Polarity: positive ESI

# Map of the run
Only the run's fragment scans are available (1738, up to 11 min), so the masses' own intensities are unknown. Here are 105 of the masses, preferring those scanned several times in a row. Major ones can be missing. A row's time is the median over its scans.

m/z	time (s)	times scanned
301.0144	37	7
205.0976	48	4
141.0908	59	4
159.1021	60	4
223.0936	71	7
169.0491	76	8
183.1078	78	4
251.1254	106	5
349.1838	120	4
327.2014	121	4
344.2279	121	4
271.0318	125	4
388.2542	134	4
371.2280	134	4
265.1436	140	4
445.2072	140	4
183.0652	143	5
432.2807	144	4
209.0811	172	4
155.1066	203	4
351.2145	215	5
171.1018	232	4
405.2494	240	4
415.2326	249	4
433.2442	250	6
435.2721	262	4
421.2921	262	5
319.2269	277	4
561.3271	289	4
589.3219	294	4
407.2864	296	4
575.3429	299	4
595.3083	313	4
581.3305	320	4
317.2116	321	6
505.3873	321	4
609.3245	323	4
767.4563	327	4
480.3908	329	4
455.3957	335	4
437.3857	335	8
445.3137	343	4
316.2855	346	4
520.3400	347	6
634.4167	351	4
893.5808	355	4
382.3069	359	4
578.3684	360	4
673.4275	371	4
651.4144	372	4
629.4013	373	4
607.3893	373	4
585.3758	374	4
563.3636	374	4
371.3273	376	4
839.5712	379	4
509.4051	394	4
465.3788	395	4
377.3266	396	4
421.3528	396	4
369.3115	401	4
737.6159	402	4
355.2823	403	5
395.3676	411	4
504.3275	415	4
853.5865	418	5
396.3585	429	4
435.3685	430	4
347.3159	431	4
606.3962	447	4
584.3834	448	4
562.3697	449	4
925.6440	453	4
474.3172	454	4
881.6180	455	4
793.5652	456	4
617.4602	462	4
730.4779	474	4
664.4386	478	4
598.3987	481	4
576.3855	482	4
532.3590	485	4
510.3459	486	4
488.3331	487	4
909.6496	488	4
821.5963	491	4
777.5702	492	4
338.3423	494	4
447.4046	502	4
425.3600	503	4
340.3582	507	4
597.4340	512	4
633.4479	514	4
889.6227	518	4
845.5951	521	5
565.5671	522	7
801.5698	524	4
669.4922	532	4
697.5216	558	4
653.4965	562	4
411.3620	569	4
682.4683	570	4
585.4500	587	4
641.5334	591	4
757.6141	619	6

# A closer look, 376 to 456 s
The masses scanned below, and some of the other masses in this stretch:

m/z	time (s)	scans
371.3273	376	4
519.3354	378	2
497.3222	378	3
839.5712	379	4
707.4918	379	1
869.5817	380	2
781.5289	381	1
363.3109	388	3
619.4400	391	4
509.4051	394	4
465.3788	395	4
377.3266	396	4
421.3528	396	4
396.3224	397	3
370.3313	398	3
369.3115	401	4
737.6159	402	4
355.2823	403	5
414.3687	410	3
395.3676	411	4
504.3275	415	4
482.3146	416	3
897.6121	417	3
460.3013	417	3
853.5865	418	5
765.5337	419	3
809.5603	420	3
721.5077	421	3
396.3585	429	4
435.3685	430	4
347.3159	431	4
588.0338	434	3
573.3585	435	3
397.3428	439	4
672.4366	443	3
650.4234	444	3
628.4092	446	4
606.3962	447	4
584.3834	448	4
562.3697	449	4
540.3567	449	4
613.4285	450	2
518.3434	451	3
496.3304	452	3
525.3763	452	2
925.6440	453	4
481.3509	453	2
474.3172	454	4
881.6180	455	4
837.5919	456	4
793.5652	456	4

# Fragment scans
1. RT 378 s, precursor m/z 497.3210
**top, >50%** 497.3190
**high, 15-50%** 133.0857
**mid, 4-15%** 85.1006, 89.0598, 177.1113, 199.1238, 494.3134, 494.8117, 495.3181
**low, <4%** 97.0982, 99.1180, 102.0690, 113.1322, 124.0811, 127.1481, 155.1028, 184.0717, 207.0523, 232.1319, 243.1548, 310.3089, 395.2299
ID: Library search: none. Formula: undetermined. Small ions: 133.0857 C6H13O3+, 127.1481 C9H19+, 113.1322 C8H17+, 89.0598 C4H9O2+, 85.1006 C6H13+. Often a marker: 133.0857 (polyethylene glycol unit), 89.0598 (polyethylene glycol unit); isomers are possible.

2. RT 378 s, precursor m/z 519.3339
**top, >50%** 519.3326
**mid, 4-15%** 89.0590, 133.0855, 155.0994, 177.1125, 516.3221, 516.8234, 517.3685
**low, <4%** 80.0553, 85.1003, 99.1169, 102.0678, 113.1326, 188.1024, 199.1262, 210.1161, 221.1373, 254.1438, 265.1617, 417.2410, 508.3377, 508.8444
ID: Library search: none. Formula: undetermined. Small ions: 133.0855 C6H13O3+, 113.1326 C8H17+, 99.1169 C7H15+, 89.0590 C4H9O2+, 85.1003 C6H13+. Often a marker: 133.0855 (polyethylene glycol unit), 89.0590 (polyethylene glycol unit); isomers are possible.

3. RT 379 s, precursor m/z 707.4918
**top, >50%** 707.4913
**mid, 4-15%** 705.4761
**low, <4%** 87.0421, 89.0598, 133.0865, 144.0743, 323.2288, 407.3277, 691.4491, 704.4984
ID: Ion formula probably C46H69NaO2P+. A better scan would help confirm this.

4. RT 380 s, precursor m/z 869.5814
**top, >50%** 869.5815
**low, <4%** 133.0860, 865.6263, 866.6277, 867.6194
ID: Ion formula probably C42H86NaO16+. Another ion of the same compound would help confirm this.

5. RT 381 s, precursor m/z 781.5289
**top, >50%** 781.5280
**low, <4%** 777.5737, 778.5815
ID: Ion formula probably C38H78NaO14+. Another ion of the same compound would help confirm this.

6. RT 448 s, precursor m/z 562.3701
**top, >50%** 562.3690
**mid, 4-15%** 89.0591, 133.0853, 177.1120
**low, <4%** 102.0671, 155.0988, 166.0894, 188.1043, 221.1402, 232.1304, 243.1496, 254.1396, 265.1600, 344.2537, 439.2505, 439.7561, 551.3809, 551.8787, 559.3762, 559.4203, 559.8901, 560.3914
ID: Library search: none. Formula: undetermined. Small ions: 89.0591 C4H9O2+. Often a marker: 89.0591 (polyethylene glycol unit); isomers are possible.

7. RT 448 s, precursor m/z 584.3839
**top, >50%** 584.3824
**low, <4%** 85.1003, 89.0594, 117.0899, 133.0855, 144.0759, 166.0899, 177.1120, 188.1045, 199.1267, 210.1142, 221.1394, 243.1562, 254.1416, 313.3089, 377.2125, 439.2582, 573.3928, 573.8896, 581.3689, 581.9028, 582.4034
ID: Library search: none. Formula: undetermined. Small ions: 144.0759 C5H10N3O2+, 133.0855 C6H13O3+, 89.0594 C4H9O2+, 85.1003 C6H13+. Often a marker: 133.0855 (polyethylene glycol unit), 89.0594 (polyethylene glycol unit); isomers are possible.

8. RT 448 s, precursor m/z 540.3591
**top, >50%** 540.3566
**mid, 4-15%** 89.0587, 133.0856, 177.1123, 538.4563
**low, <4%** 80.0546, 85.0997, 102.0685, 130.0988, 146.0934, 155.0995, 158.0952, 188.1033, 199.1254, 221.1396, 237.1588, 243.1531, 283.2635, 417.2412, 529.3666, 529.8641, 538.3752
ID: Ion formula probably C28H52NaO8+. What was isolated is the M+1 isotope of that ion.

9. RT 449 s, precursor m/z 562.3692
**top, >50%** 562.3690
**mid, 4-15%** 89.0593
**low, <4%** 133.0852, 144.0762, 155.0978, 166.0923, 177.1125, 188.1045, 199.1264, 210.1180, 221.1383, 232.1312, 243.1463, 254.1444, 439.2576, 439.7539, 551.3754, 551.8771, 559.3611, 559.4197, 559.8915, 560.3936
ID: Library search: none. Formula: undetermined. Small ions: 144.0762 C5H10N3O2+, 89.0593 C4H9O2+. Often a marker: 89.0593 (polyethylene glycol unit); isomers are possible.

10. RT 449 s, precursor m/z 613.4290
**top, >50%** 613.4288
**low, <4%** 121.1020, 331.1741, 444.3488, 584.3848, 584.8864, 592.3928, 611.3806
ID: Ion formula probably C32H62NaO9+. A better scan would help confirm this.

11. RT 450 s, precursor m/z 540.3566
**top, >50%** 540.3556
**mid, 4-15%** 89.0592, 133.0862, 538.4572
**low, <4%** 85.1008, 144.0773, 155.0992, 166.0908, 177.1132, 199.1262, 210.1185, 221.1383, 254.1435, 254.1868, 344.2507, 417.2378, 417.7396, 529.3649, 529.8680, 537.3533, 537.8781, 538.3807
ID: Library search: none. Formula: undetermined. Small ions: 133.0862 C6H13O3+, 89.0592 C4H9O2+, 85.1008 C6H13+. Often a marker: 133.0862 (polyethylene glycol unit), 89.0592 (polyethylene glycol unit); isomers are possible.

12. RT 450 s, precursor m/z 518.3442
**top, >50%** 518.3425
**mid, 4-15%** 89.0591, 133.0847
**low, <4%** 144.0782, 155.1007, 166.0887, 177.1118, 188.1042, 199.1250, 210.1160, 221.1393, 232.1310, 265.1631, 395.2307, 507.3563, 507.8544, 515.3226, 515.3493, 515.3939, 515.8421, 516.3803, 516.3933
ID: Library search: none. Formula: undetermined. Small ions: 89.0591 C4H9O2+. Often a marker: 89.0591 (polyethylene glycol unit); isomers are possible.

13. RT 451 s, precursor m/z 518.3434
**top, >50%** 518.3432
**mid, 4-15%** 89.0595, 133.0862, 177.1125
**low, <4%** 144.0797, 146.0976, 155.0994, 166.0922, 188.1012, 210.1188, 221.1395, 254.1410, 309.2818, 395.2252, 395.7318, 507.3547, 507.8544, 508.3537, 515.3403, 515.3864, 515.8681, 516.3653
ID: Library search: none. Formula: undetermined. Small ions: 133.0862 C6H13O3+, 89.0595 C4H9O2+. Often a marker: 133.0862 (polyethylene glycol unit), 89.0595 (polyethylene glycol unit); isomers are possible.

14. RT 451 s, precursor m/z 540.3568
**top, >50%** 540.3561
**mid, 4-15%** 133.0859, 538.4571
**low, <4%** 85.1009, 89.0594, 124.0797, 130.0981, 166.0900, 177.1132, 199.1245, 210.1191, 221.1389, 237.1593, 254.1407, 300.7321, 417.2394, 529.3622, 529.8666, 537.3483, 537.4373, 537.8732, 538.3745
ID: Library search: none. Formula: undetermined. Small ions: 133.0859 C6H13O3+, 89.0594 C4H9O2+, 85.1009 C6H13+. Often a marker: 133.0859 (polyethylene glycol unit), 89.0594 (polyethylene glycol unit); isomers are possible.

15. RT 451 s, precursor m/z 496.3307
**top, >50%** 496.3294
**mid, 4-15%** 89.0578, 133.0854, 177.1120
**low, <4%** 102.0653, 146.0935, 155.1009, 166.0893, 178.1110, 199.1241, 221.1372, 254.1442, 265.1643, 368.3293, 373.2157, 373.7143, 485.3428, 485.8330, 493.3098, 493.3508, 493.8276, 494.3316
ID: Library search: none. Formula: undetermined. Small ions: 102.0653 C3H8N3O+.

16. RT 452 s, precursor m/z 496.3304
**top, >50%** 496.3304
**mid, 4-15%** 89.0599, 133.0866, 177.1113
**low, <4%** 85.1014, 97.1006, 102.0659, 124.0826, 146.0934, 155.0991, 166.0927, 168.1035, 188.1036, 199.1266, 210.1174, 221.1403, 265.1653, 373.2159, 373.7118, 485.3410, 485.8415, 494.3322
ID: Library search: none. Formula: undetermined. Small ions: 102.0659 C3H8N3O+, 97.1006 C7H13+, 89.0599 C4H9O2+, 85.1014 C6H13+. Often a marker: 89.0599 (polyethylene glycol unit); isomers are possible.

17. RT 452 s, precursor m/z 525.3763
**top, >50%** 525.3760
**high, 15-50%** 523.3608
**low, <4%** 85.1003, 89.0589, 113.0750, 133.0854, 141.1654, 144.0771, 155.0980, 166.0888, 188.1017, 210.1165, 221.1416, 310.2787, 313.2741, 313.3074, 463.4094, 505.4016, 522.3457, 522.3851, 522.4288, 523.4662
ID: Ion formula probably C28H54NaO7+. A better scan would help confirm this.

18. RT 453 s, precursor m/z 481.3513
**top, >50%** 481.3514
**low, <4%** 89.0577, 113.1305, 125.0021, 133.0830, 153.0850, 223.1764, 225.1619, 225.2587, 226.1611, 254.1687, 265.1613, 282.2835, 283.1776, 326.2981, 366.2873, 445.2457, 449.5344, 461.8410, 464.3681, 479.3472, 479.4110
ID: Ion formula probably C26H50NaO6+. Another ion of the same compound would help confirm this.

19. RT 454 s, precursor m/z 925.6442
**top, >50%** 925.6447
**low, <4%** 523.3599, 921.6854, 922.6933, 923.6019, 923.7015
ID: Ion formula probably C46H94NaO16+. Another ion of the same compound would help confirm this.

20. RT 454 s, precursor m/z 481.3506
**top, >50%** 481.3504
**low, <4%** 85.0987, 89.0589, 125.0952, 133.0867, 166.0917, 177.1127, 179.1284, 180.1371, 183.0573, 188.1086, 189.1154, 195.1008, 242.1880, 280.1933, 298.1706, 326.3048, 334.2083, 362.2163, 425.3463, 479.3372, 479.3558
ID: The ion is C26H50NaO6+. Another ion of the same compound would help confirm this.

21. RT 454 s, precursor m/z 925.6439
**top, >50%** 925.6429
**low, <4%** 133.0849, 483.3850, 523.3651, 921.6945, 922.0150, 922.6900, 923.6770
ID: Ion formula probably C46H94NaO16+. Another ion of the same compound would help confirm this.

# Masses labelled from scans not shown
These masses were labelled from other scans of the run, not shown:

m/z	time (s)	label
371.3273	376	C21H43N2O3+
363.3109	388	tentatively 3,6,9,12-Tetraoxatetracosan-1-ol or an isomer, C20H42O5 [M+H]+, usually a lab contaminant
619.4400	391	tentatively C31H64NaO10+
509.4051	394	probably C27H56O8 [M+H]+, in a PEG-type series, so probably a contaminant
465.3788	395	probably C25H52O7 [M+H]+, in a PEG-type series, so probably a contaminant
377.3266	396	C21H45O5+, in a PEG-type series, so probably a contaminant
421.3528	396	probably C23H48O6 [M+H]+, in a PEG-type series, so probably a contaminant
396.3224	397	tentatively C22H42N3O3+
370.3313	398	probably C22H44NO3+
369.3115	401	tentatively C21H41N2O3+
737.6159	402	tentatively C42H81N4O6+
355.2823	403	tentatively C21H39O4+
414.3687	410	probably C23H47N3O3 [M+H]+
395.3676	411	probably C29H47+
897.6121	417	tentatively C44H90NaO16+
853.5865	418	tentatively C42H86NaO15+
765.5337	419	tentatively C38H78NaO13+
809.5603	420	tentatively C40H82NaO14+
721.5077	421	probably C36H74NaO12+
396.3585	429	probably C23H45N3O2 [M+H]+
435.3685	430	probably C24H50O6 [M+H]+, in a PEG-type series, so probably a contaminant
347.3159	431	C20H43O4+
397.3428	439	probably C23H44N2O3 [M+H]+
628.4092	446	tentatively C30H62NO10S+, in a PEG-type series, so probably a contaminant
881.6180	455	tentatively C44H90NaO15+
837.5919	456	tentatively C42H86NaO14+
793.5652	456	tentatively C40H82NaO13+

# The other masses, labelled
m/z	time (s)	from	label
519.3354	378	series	likely a PEG-type polymer or detergent, one of a series 44.026 Da apart in neutral mass
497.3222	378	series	likely a PEG-type polymer or detergent, one of a series 44.026 Da apart in neutral mass
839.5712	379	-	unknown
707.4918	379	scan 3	tentatively C46H69NaO2P+
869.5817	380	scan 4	tentatively C42H86NaO16+
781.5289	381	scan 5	tentatively C38H78NaO14+
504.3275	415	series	likely a PEG-type polymer or detergent, one of a series 44.026 Da apart in neutral mass
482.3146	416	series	likely a PEG-type polymer or detergent, one of a series 44.026 Da apart in neutral mass
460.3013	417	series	likely a PEG-type polymer or detergent, one of a series 44.026 Da apart in neutral mass
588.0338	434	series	likely a PEG-type polymer or detergent, one of a series 44.026 Da apart in neutral mass
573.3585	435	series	likely a PEG-type polymer or detergent, one of a series 44.026 Da apart in neutral mass
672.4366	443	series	likely a PEG-type polymer or detergent, one of a series 44.026 Da apart in neutral mass
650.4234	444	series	likely a PEG-type polymer or detergent, one of a series 44.026 Da apart in neutral mass
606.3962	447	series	likely a PEG-type polymer or detergent, one of a series 44.026 Da apart in neutral mass
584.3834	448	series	likely a PEG-type polymer or detergent, one of a series 44.026 Da apart in neutral mass
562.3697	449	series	likely a PEG-type polymer or detergent, one of a series 44.026 Da apart in neutral mass
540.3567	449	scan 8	perhaps an isotope peak of C28H52NaO8+, in a PEG-type series, so probably a contaminant
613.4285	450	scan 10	tentatively C32H62NaO9+
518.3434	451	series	likely a PEG-type polymer or detergent, one of a series 44.026 Da apart in neutral mass
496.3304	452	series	likely a PEG-type polymer or detergent, one of a series 44.026 Da apart in neutral mass
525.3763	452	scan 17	tentatively C28H54NaO7+
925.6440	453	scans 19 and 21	tentatively C46H94NaO16+
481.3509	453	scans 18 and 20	tentatively C26H50NaO6+
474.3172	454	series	likely a PEG-type polymer or detergent, one of a series 44.026 Da apart in neutral mass